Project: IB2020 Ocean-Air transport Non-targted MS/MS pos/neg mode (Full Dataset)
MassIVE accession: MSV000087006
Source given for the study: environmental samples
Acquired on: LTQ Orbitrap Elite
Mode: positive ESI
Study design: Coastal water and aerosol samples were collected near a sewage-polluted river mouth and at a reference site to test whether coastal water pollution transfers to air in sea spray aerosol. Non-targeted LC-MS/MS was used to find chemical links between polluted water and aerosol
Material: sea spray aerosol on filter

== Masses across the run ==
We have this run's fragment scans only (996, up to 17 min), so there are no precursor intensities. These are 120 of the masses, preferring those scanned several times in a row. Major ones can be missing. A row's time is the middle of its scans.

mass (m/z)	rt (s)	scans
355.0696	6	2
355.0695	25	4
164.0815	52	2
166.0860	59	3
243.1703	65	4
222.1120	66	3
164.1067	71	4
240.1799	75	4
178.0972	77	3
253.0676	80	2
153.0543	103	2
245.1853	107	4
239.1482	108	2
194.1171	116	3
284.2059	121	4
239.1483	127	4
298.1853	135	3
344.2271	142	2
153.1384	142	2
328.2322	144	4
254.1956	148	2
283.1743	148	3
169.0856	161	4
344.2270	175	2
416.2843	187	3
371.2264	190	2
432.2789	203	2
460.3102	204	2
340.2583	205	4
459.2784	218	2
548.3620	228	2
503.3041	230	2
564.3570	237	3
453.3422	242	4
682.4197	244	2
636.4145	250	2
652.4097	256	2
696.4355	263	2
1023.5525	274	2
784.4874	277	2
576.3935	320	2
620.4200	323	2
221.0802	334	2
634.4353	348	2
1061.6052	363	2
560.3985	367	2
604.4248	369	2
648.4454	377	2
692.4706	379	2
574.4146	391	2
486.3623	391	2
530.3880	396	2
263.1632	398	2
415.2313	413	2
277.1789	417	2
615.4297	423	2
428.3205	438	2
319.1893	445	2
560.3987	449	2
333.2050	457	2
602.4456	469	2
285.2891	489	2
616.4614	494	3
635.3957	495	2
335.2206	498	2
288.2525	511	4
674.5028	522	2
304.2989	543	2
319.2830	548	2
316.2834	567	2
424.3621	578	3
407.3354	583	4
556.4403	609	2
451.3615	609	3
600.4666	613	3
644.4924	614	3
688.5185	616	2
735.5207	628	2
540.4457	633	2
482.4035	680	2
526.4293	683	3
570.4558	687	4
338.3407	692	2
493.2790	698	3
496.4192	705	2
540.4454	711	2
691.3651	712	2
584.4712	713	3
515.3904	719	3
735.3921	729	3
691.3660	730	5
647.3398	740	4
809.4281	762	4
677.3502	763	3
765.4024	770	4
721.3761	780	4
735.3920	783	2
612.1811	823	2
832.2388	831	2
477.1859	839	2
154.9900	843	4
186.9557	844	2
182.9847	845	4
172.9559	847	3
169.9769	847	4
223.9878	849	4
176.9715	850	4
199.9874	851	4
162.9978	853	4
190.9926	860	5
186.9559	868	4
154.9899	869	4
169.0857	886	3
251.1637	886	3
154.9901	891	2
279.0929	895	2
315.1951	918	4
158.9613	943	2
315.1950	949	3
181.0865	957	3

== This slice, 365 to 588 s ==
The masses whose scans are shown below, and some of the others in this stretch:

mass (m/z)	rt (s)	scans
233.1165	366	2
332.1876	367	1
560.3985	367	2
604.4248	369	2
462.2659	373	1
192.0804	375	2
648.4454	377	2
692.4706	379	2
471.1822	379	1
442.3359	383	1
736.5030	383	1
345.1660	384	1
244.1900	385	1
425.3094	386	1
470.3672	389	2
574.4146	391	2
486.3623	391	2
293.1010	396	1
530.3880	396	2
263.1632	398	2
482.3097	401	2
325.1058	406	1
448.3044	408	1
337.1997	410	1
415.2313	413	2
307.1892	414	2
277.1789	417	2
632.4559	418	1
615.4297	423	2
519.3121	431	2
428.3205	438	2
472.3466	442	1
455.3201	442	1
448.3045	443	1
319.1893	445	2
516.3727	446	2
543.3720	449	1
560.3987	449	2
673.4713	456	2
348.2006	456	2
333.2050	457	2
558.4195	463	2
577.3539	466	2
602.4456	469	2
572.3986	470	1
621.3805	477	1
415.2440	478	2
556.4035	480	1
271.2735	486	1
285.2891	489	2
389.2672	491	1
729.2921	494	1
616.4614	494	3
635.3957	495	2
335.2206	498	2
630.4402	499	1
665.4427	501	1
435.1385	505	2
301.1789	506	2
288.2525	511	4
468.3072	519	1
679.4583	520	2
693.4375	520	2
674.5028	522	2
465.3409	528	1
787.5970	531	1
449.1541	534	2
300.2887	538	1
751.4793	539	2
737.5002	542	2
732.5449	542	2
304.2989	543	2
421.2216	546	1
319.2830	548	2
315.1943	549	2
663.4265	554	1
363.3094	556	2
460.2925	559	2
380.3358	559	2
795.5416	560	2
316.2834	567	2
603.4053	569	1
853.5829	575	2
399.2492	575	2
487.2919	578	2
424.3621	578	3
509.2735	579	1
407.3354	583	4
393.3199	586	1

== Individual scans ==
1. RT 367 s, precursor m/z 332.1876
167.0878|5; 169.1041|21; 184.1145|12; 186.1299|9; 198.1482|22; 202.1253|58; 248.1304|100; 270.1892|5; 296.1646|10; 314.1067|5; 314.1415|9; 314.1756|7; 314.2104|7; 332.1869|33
Ion C16H30NO4S+, likely [M+H]+ of C16H29NO4S; structure open.
Peak formulas, by exact mass: m/z 167.0878 C10H15S+; m/z 169.1041 C10H17S+; m/z 184.1145 C10H18NS+; m/z 186.1299 C10H20NS+; m/z 198.1482 C11H20NO2+; m/z 202.1253 C10H20NOS+; m/z 248.1304 C11H22NO3S+; m/z 332.1869 C16H30NO4S+ precursor

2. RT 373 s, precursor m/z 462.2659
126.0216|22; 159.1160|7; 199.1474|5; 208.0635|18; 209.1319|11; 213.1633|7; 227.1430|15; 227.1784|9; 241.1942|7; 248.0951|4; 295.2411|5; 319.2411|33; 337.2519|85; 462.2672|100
Ion formula probably C26H40NO4S+.
Peak formulas, by exact mass: m/z 126.0216 C2H8NO3S+; m/z 159.1160 C12H15+; m/z 199.1474 C15H19+; m/z 208.0635 C7H14NO4S+; m/z 209.1319 C16H17+; m/z 213.1633 C16H21+; m/z 227.1430 C16H19O+; m/z 227.1784 C17H23+; m/z 241.1942 C18H25+; m/z 248.0951 C10H18NO4S+; m/z 295.2411 C22H31+; m/z 319.2411 C24H31+; m/z 337.2519 C24H33O+; m/z 462.2672 C26H40NO4S+ precursor

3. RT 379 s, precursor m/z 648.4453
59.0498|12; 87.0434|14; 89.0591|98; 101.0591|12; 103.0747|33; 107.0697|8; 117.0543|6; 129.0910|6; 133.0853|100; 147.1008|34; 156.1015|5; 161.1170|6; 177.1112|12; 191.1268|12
Tentative formulas, best first: C37H62NO8+, score 0.80. Under C37H62NO8+: peaks explained: 191.1268 C9H19O4+, 161.1170 C8H17O3+, 156.1015 C8H14NO2+, 147.1008 C7H15O3+, 129.0910 C7H13O2+, 117.0543 C5H9O3+, 107.0697 C4H11O3+, 103.0747 C5H11O2+, 101.0591 C5H9O2+, 87.0434 C4H7O2+, 59.0498 C3H7O+.

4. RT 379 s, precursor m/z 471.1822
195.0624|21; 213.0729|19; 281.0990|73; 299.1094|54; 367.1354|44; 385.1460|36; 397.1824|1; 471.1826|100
[M+Na]+ of C20H32O11, probably CC(O)CC(=O)OC(C)CC(=O)OC(C)CC(=O)OC(C)CC(=O)OC(C)CC(=O)O. Class: Carboxylic acids and derivatives.
Peak formulas, by exact mass: m/z 195.0624 C8H12NaO4+; m/z 213.0729 C8H14NaO5+; m/z 281.0990 C12H18NaO6+; m/z 299.1094 C12H20NaO7+; m/z 367.1354 C16H24NaO8+; m/z 385.1460 C16H26NaO9+; m/z 471.1826 C20H32NaO11+ precursor
Structure candidates for C20H32O11 [M+Na]+, most likely first: CC(O)CC(=O)OC(C)CC(=O)OC(C)CC(=O)OC(C)CC(=O)OC(C)CC(=O)O, p=0.78; something else, p=0.22

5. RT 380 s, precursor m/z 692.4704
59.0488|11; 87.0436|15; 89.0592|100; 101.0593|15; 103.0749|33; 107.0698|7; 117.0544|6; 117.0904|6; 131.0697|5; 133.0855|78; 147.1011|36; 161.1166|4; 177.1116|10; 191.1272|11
Tentative formulas, best first: C39H66NO9+, score 0.83. Under C39H66NO9+: fragment formulas: 191.1272 C9H19O4+, 161.1166 C8H17O3+, 147.1011 C7H15O3+, 131.0697 C6H11O3+, 117.0904 C6H13O2+, 117.0544 C5H9O3+, 107.0698 C4H11O3+, 103.0749 C5H11O2+, 101.0593 C5H9O2+, 87.0436 C4H7O2+, 59.0488 C3H7O+.

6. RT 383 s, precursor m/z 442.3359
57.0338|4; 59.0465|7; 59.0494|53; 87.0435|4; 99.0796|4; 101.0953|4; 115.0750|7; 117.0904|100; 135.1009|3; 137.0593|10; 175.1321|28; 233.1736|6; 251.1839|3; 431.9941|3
Tentatively PPG (7), CC(O)COC(C)COC(C)COC(C)COC(C)COC(C)COC(C)CO (C21H44O8, [M+NH4]+). Class: Organooxygen compounds.
Peak formulas, by exact mass: m/z 59.0494 C3H7O+; m/z 115.0750 C6H11O2+; m/z 117.0904 C6H13O2+; m/z 137.0593 C8H9O2+; m/z 175.1321 C9H19O3+; m/z 233.1736 C12H25O4+
Structure candidates for C21H44O8 [M+NH4]+, most likely first: PPG (7), CC(O)COC(C)COC(C)COC(C)COC(C)COC(C)COC(C)CO, p=0.50; CC(O)COCC(C)OCC(C)OCC(C)OCC(C)OCC(C)OCC(C)O, p=0.06; something else, p=0.44

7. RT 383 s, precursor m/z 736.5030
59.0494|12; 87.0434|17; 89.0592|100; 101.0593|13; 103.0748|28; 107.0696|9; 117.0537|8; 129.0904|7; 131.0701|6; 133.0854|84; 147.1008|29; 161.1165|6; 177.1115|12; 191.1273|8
By mass alone: 161.1165 C8H17O3+, 147.1008 C7H15O3+, 133.0854 C6H13O3+, 131.0701 C6H11O3+, 129.0904 C7H13O2+, 117.0537 C5H9O3+, 107.0696 C4H11O3+, 103.0748 C5H11O2+, 101.0593 C5H9O2+, 89.0592 C4H9O2+, 87.0434 C4H7O2+, 59.0494 C3H7O+.

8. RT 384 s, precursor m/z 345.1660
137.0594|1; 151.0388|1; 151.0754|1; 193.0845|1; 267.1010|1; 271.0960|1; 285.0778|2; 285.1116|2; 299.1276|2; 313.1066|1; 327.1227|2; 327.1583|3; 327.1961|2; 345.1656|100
Ion formula probably C18H26NaO5+.

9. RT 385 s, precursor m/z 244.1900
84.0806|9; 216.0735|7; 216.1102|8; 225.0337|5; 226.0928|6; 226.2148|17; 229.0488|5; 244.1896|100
Ion formula probably C13H26NO3+. A better scan would help confirm this.

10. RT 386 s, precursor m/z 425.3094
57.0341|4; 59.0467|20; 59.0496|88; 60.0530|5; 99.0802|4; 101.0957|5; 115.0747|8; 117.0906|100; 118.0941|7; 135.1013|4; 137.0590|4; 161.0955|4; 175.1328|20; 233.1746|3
Elutes with scan 6, and the two masses fit one molecule, C21H44O8, as [M+NH4]+ there and [M+H]+ here. Tentatively PPG (7), CC(O)COC(C)COC(C)COC(C)COC(C)COC(C)COC(C)CO (C21H44O8, [M+H]+). Class: Organooxygen compounds.
Peak formulas, by exact mass: m/z 57.0341 C3H5O+; m/z 59.0496 C3H7O+; m/z 99.0802 C6H11O+; m/z 101.0957 C6H13O+; m/z 115.0747 C6H11O2+; m/z 117.0906 C6H13O2+; m/z 175.1328 C9H19O3+
Structure candidates for C21H44O8 [M+H]+, most likely first: PPG (7), CC(O)COC(C)COC(C)COC(C)COC(C)COC(C)COC(C)CO, p=0.68; something else, p=0.32

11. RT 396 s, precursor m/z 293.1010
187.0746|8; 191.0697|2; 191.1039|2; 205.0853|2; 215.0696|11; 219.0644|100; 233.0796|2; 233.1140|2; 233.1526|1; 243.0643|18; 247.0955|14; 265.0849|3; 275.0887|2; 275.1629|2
Ion C15H17O6+, likely [M+H]+ of C15H16O6; structure open.
Peak formulas, by exact mass: m/z 187.0746 C12H11O2+; m/z 215.0696 C13H11O3+; m/z 219.0644 C12H11O4+; m/z 243.0643 C14H11O4+; m/z 247.0955 C14H15O4+
Structure candidates for C15H16O6 [M+H]+, most likely first: COC(=O)CCCC1=CC2=CC(=O)C(C)(O)C(=O)C2=CO1, p=0.13; COc1cc2oc(C)cc(=O)c2c(O)c1CC(C)C(=O)O, p=0.03; something else, p=0.84

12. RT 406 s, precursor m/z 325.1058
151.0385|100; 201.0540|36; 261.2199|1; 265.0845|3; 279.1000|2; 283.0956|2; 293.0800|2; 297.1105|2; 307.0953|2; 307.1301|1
Composition C19H17O5+; not identified further.
Peak formulas, by exact mass: m/z 151.0385 C8H7O3+; m/z 201.0540 C12H9O3+

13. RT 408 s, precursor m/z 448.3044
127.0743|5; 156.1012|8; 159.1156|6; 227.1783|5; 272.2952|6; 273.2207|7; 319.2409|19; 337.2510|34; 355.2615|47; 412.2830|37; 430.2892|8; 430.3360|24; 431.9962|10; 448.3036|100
Composition C26H42NO5+; not identified further. Class: Steroids and steroid derivatives.
Peak formulas, by exact mass: m/z 127.0743 C7H11O2+; m/z 156.1012 C8H14NO2+; m/z 159.1156 C12H15+; m/z 227.1783 C17H23+; m/z 273.2207 C19H29O+; m/z 319.2409 C24H31+; m/z 337.2510 C24H33O+; m/z 355.2615 C24H35O2+; m/z 412.2830 C26H38NO3+; m/z 448.3036 C26H42NO5+ precursor
Structure candidates for C26H41NO5 [M+H]+, most likely first: CC(CCC(=O)NCC(=O)O)C1CCC2C3CCC4CC(=O)CCC4(C)C3CC(O)C12C (in silico), p=0.07; 7-oxo-glycolithocholate, CC(CCC(=O)NCC(=O)O)C1CCC2C3C(=O)CC4CC(O)CCC4(C)C3CCC12C, p=0.05; something else, p=0.88

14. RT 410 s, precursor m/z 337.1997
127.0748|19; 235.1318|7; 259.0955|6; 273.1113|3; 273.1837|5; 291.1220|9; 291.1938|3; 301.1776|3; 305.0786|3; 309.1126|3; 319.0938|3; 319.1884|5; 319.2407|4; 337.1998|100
Composition C19H29O5+; not identified further.
Peak formulas, by exact mass: m/z 127.0748 C7H11O2+; m/z 235.1318 C14H19O3+; m/z 273.1837 C18H25O2+; m/z 291.1938 C18H27O3+; m/z 319.1884 C19H27O4+; m/z 337.1998 C19H29O5+ precursor

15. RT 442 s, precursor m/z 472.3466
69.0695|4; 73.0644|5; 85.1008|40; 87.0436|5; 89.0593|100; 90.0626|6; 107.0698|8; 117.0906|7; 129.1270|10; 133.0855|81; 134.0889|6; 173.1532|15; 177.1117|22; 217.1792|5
Tentatively CCCCCCOCCOCCOCCOCCOCCOCCOCCOCCO (C22H46O9, [M+NH4]+). Class: Organooxygen compounds.
Peak formulas, by exact mass: m/z 69.0695 C5H9+; m/z 73.0644 C4H9O+; m/z 85.1008 C6H13+; m/z 87.0436 C4H7O2+; m/z 89.0593 C4H9O2+; m/z 107.0698 C4H11O3+; m/z 117.0906 C6H13O2+; m/z 129.1270 C8H17O+; m/z 133.0855 C6H13O3+; m/z 173.1532 C10H21O2+; m/z 177.1117 C8H17O4+; m/z 217.1792 C12H25O3+
Structure candidates for C22H46O9 [M+NH4]+, most likely first: CCCCCCOCCOCCOCCOCCOCCOCCOCCOCCO, p=0.59; CCC(C)CCOCCOCCOCCOCCOCCOCCOCCOCCO, p=0.08; something else, p=0.33

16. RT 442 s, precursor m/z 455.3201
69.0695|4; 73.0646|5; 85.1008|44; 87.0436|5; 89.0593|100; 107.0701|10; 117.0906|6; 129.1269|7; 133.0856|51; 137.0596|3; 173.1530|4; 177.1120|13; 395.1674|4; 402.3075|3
Comes out with scan 15, and together they fit one molecule, C22H46O9, as [M+NH4]+ there and [M+H]+ here. So this ion is probably C22H47O9+.
Peak formulas, by exact mass: m/z 69.0695 C5H9+; m/z 73.0646 C4H9O+; m/z 85.1008 C6H13+; m/z 87.0436 C4H7O2+; m/z 89.0593 C4H9O2+; m/z 107.0701 C4H11O3+; m/z 117.0906 C6H13O2+; m/z 129.1269 C8H17O+; m/z 133.0856 C6H13O3+; m/z 173.1530 C10H21O2+; m/z 177.1120 C8H17O4+
Structure candidates for C22H46O9 [M+H]+, most likely first: CCCCCCOCCOCCOCCOCCOCCOCCOCCOCCO, p=0.16; CCC(C)CCOCCOCCOCCOCCOCCOCCOCCOCCO, p=0.04; something else, p=0.80

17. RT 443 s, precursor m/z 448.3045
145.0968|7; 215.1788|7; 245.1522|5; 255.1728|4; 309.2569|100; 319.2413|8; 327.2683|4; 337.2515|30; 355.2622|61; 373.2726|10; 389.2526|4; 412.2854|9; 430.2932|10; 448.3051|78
Composition C26H42NO5+; not identified further. Class: Steroids and steroid derivatives.
Peak formulas, by exact mass: m/z 215.1788 C16H23+; m/z 245.1522 C16H21O2+; m/z 309.2569 C23H33+; m/z 319.2413 C24H31+; m/z 337.2515 C24H33O+; m/z 355.2622 C24H35O2+; m/z 373.2726 C24H37O3+; m/z 430.2932 C26H40NO4+; m/z 448.3051 C26H42NO5+ precursor

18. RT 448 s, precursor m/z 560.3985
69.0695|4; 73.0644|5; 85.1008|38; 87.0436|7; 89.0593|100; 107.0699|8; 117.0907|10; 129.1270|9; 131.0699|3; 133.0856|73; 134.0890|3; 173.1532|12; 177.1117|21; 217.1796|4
Tentatively CCCCCCOCCOCCOCCOCCOCCOCCOCCOCCOCCOCCO (C26H54O11, [M+NH4]+). Class: Organooxygen compounds.
Peak formulas, by exact mass: m/z 73.0644 C4H9O+; m/z 85.1008 C6H13+; m/z 87.0436 C4H7O2+; m/z 89.0593 C4H9O2+; m/z 107.0699 C4H11O3+; m/z 117.0907 C6H13O2+; m/z 129.1270 C8H17O+; m/z 133.0856 C6H13O3+; m/z 173.1532 C10H21O2+; m/z 177.1117 C8H17O4+
Structure candidates for C26H54O11 [M+NH4]+, most likely first: CCCCCCOCCOCCOCCOCCOCCOCCOCCOCCOCCOCCO, p=0.52; CCC(C)CCOCCOCCOCCOCCOCCOCCOCCOCCOCCOCCO (in silico), p=0.03; something else, p=0.45

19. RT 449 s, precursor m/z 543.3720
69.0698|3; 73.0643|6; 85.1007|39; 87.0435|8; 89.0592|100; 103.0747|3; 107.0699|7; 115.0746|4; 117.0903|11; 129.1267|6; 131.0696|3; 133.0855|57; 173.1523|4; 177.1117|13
Elutes with scan 18, and the two masses fit one molecule, C26H54O11, as [M+NH4]+ there and [M+H]+ here. The ion is then C26H55O11+.
Peak formulas, by exact mass: m/z 73.0643 C4H9O+; m/z 85.1007 C6H13+; m/z 87.0435 C4H7O2+; m/z 89.0592 C4H9O2+; m/z 107.0699 C4H11O3+; m/z 117.0903 C6H13O2+; m/z 129.1267 C8H17O+; m/z 133.0855 C6H13O3+; m/z 177.1117 C8H17O4+

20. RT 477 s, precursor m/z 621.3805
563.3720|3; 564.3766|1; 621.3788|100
Composition C29H58NaO12+; not identified further. Another ion of the same compound would help confirm this.

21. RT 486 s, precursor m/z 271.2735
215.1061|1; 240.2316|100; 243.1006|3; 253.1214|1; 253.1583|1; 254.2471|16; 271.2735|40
Ion C16H35N2O+, likely [M+H]+ of C16H34N2O; structure open.
Peak formulas, by exact mass: m/z 240.2316 C15H30NO+; m/z 254.2471 C16H32NO+; m/z 271.2735 C16H35N2O+ precursor
Structure candidates for C16H34N2O [M+H]+, most likely first: N-[3-(methylamino)propyl]dodecanamide, CCCCCCCCCCCC(=O)NCCCNC, p=0.52; something else, p=0.48

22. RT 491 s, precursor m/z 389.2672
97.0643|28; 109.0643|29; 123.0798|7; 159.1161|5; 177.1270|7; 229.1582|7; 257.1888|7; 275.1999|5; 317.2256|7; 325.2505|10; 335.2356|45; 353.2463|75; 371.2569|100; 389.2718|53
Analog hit: Deoxycholic acid | CC(CCC(=O)O)C1CCC2C3CCC4CC(O)CCC4(C)C3CC(O)C12C | [M+H-H2O]+ | delta +13.9793 | +O -H2. That gives C24H37O4+. The formula is firmer than the structure.
Peak formulas, by exact mass: m/z 97.0643 C6H9O+; m/z 109.0643 C7H9O+; m/z 123.0798 C8H11O+; m/z 159.1161 C12H15+; m/z 177.1270 C12H17O+; m/z 229.1582 C16H21O+; m/z 257.1888 C18H25O+; m/z 275.1999 C18H27O2+; m/z 325.2505 C23H33O+; m/z 335.2356 C24H31O+; m/z 353.2463 C24H33O2+; m/z 371.2569 C24H35O3+; m/z 389.2718 C24H37O4+ precursor

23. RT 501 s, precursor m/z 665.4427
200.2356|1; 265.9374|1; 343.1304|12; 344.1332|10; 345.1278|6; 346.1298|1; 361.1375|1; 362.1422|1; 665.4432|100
Composition C32H66NaO12+; not identified further. Another ion of the same compound would help confirm this.

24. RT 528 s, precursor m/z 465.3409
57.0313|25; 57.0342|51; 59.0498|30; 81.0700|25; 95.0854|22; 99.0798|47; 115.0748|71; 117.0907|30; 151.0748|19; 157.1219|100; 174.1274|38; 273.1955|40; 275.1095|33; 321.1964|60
Ion formula probably C24H49O8+.
Peak formulas, by exact mass: m/z 57.0342 C3H5O+; m/z 59.0498 C3H7O+; m/z 81.0700 C6H9+; m/z 95.0854 C7H11+; m/z 99.0798 C6H11O+; m/z 115.0748 C6H11O2+; m/z 117.0907 C6H13O2+; m/z 151.0748 C9H11O2+; m/z 157.1219 C9H17O2+
Structure candidates for C24H48O8 [M+H]+, most likely first: CCC(C)(C)C(=O)OCC(C)OCC(C)OCC(C)OCC(C)OCC(C)OCC(C)O, p=0.15; something else, p=0.85

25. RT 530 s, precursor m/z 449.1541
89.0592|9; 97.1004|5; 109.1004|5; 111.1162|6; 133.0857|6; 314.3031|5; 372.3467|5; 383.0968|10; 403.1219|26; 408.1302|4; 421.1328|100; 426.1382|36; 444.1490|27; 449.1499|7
By mass alone: 133.0857 C6H13O3+, 111.1162 C8H15+, 89.0592 C4H9O2+.

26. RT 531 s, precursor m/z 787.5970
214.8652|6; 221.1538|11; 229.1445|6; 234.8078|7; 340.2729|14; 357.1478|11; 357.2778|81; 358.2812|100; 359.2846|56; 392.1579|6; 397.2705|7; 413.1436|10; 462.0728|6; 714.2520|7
Ion formula probably C48H81O8+. The selected precursor is its M+2 isotope peak.

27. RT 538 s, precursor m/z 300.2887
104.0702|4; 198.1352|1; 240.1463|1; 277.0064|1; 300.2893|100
Ion C18H38NO2+, likely [M+H]+ of C18H37NO2; structure open.
Peak formulas, by exact mass: m/z 104.0702 C4H10NO2+; m/z 300.2893 C18H38NO2+ precursor

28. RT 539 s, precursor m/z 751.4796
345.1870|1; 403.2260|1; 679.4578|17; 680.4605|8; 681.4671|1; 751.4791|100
Ion formula probably C44H68N2O6P+. A better scan would help confirm this.
Peak formulas, by exact mass: m/z 403.2260 C27H31O3+; m/z 679.4578 C41H64N2O4P+; m/z 751.4791 C44H68N2O6P+ precursor

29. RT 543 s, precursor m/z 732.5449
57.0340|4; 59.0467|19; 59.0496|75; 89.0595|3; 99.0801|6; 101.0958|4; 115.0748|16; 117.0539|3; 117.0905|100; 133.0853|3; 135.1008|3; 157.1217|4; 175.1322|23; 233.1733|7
[M+NH4]+ of C36H74O13, probably PPG (12), CC(O)COC(C)COC(C)COC(C)COC(C)COC(C)COC(C)COC(C)COC(C)COC(C)COC(C)COC(C)CO.
Peak formulas, by exact mass: m/z 59.0496 C3H7O+; m/z 99.0801 C6H11O+; m/z 115.0748 C6H11O2+; m/z 117.0905 C6H13O2+; m/z 175.1322 C9H19O3+; m/z 233.1733 C12H25O4+
Structure candidates for C36H74O13 [M+NH4]+, most likely first: PPG (12), CC(O)COC(C)COC(C)COC(C)COC(C)COC(C)COC(C)COC(C)COC(C)COC(C)COC(C)COC(C)CO, p=0.88; something else, p=0.12

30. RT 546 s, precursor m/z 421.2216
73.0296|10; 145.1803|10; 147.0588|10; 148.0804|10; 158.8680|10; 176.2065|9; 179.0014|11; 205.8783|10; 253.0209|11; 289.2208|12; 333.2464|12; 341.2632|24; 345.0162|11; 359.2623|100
Composition C18H38NaO7S+; not identified further. A better scan would help confirm this.

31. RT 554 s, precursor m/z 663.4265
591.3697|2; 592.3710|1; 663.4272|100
Ion C32H64NaO12+, likely [M+Na]+ of C32H64O12; structure open. Another ion of the same compound would help confirm this.

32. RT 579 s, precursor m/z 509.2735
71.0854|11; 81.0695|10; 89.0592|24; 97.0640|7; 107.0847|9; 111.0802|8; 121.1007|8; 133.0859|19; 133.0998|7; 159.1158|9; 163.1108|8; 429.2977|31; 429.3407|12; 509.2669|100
By mass alone: 163.1108 C11H15O+, 159.1158 C12H15+, 133.0859 C6H13O3+, 121.1007 C9H13+, 111.0802 C7H11O+, 107.0847 C8H11+, 97.0640 C6H9O+, 89.0592 C4H9O2+, 81.0695 C6H9+, 71.0854 C5H11+.

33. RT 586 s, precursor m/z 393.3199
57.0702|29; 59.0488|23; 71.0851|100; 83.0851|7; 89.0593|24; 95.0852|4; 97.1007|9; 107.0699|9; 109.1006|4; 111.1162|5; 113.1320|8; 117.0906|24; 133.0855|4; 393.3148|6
Ion C21H45O6+, likely [M+H]+ of C21H44O6; structure open.
Peak formulas, by exact mass: m/z 57.0702 C4H9+; m/z 59.0488 C3H7O+; m/z 71.0851 C5H11+; m/z 83.0851 C6H11+; m/z 97.1007 C7H13+; m/z 107.0699 C4H11O3+; m/z 111.1162 C8H15+; m/z 113.1320 C8H17+; m/z 117.0906 C6H13O2+

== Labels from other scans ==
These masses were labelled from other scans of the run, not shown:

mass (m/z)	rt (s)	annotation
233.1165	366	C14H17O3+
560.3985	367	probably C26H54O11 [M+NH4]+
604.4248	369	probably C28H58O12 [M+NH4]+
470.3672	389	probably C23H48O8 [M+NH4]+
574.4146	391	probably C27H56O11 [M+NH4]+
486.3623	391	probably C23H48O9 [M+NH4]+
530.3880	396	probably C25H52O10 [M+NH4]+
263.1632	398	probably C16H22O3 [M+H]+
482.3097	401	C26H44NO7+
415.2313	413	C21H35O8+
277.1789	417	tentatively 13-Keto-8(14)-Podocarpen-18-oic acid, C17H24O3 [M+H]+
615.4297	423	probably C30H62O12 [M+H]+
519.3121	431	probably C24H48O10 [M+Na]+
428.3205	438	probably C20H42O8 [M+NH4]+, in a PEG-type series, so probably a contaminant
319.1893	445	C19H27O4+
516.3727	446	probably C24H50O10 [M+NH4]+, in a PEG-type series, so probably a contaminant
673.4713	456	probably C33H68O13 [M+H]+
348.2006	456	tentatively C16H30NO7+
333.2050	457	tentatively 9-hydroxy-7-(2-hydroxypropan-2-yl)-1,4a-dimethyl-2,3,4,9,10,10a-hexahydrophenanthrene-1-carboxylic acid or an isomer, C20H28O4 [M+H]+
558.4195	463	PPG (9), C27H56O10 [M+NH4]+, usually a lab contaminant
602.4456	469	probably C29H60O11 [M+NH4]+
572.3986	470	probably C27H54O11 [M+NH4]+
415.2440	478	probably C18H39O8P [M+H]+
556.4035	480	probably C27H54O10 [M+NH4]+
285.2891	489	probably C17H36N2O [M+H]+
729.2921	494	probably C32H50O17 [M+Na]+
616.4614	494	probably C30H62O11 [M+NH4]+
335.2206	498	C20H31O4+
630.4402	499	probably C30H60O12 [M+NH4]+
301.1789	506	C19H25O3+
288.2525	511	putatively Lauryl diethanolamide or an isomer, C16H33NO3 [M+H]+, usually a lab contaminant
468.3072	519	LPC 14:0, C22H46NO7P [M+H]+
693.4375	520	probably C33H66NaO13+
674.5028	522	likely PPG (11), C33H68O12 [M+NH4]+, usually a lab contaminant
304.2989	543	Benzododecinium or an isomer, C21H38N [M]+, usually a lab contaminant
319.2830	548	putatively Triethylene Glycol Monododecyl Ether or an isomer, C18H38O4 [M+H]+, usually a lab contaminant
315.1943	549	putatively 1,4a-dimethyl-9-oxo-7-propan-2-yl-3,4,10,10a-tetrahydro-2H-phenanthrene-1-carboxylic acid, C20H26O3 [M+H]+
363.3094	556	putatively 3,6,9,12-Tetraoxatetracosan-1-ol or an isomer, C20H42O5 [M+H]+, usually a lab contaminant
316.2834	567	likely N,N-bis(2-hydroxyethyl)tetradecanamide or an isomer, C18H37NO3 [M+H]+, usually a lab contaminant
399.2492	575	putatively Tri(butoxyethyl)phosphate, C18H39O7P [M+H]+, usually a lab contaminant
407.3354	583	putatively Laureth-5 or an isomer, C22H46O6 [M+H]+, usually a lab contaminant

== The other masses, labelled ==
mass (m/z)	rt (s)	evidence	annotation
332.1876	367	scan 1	probably C16H29NO4S [M+H]+
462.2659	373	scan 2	tentatively C26H40NO4S+
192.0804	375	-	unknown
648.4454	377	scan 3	unknown
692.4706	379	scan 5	unknown
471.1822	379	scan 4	likely CC(O)CC(=O)OC(C)CC(=O)OC(C)CC(=O)OC(C)CC(=O)OC(C)CC(=O)O, C20H32O11 [M+Na]+
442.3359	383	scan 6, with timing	probably [M+NH4]+ of the molecule that gives 425.3094 (tentatively PPG (7)), usually a lab contaminant
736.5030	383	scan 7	unknown
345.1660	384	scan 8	tentatively C18H26NaO5+
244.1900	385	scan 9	tentatively C13H26NO3+
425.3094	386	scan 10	tentatively PPG (7), C21H44O8 [M+H]+, usually a lab contaminant
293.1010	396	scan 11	probably C15H16O6 [M+H]+
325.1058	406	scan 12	C19H17O5+
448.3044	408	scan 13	C26H42NO5+
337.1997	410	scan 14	C19H29O5+
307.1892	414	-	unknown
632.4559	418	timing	probably [M+NH4]+ of the molecule that gives 615.4297 (C30H62O12)
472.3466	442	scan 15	tentatively CCCCCCOCCOCCOCCOCCOCCOCCOCCOCCO, C22H46O9 [M+NH4]+, usually a lab contaminant
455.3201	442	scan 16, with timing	probably [M+H]+ of the molecule that gives 472.3466 (tentatively CCCCCCOCCOCCOCCOCCOCCOCCOCCOCCO), usually a lab contaminant
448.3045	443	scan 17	C26H42NO5+
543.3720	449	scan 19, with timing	probably [M+H]+ of the molecule that gives 560.3987 (tentatively CCCCCCOCCOCCOCCOCCOCCOCCOCCOCCOCCOCCO), usually a lab contaminant
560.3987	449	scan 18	tentatively CCCCCCOCCOCCOCCOCCOCCOCCOCCOCCOCCOCCO, C26H54O11 [M+NH4]+, usually a lab contaminant
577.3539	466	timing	probably [M+Na]+ of the molecule that gives 572.3986 (C27H54O11)
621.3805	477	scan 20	probably C29H58NaO12+
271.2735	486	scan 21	probably C16H34N2O [M+H]+
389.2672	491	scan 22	C24H37O4+
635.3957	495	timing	probably [M+Na]+ of the molecule that gives 630.4402 (C30H60O12)
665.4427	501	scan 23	probably C32H66NaO12+
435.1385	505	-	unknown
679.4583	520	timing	probably [M+Na]+ of the molecule that gives 674.5028 (likely PPG (11)), usually a lab contaminant
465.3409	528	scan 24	tentatively C24H49O8+
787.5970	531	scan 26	perhaps an isotope peak of C48H81O8+
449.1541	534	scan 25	unknown
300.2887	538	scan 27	probably C18H37NO2 [M+H]+
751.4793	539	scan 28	tentatively C44H68N2O6P+
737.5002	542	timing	probably [M+Na]+ of the molecule that gives 732.5449 (likely PPG (12)), usually a lab contaminant
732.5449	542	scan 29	likely PPG (12), C36H74O13 [M+NH4]+, usually a lab contaminant
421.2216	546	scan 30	probably C18H38NaO7S+
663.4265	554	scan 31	probably C32H64O12 [M+Na]+
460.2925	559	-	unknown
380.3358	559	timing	probably [M+NH4]+ of the molecule that gives 363.3094 (putatively 3,6,9,12-Tetraoxatetracosan-1-ol or an isomer), usually a lab contaminant
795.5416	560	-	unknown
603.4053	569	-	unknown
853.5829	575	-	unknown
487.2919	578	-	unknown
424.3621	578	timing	probably [M+NH4]+ of the molecule that gives 407.3354 (putatively Laureth-5 or an isomer), usually a lab contaminant
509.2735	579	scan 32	unknown
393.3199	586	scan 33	probably C21H44O6 [M+H]+

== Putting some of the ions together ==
- At 386 s, 2 masses probably come from one molecule, tentatively PPG (7) (C21H44O8), usually a lab contaminant: 425.3094 [M+H]+ and 442.3359 [M+NH4]+.
- At 423 s, 2 masses probably come from one molecule, C30H62O12: 615.4297 [M+H]+ and 632.4559 [M+NH4]+.
- At 442 s, 2 masses probably come from one molecule, tentatively CCCCCCOCCOCCOCCOCCOCCOCCOCCOCCO (C22H46O9), usually a lab contaminant: 472.3466 [M+NH4]+ and 455.3201 [M+H]+.
- At 449 s, 2 masses probably come from one molecule, tentatively CCCCCCOCCOCCOCCOCCOCCOCCOCCOCCOCCOCCO (C26H54O11), usually a lab contaminant: 560.3987 [M+NH4]+ and 543.3720 [M+H]+.
- At 470 s, 2 masses probably come from one molecule, C27H54O11: 572.3986 [M+NH4]+ and 577.3539 [M+Na]+.
- At 499 s, 2 masses probably come from one molecule, C30H60O12: 630.4402 [M+NH4]+ and 635.3957 [M+Na]+.
- At 522 s, 2 masses probably come from one molecule, likely PPG (11) (C33H68O12), usually a lab contaminant: 674.5028 [M+NH4]+ and 679.4583 [M+Na]+.
- At 542 s, 2 masses probably come from one molecule, likely PPG (12) (C36H74O13), usually a lab contaminant: 732.5449 [M+NH4]+ and 737.5002 [M+Na]+.
- At 556 s, 2 masses probably come from one molecule, putatively 3,6,9,12-Tetraoxatetracosan-1-ol or an isomer (C20H42O5), usually a lab contaminant: 363.3094 [M+H]+ and 380.3358 [M+NH4]+.
- At 583 s, 2 masses probably come from one molecule, putatively Laureth-5 or an isomer (C22H46O6), usually a lab contaminant: 407.3354 [M+H]+ and 424.3621 [M+NH4]+.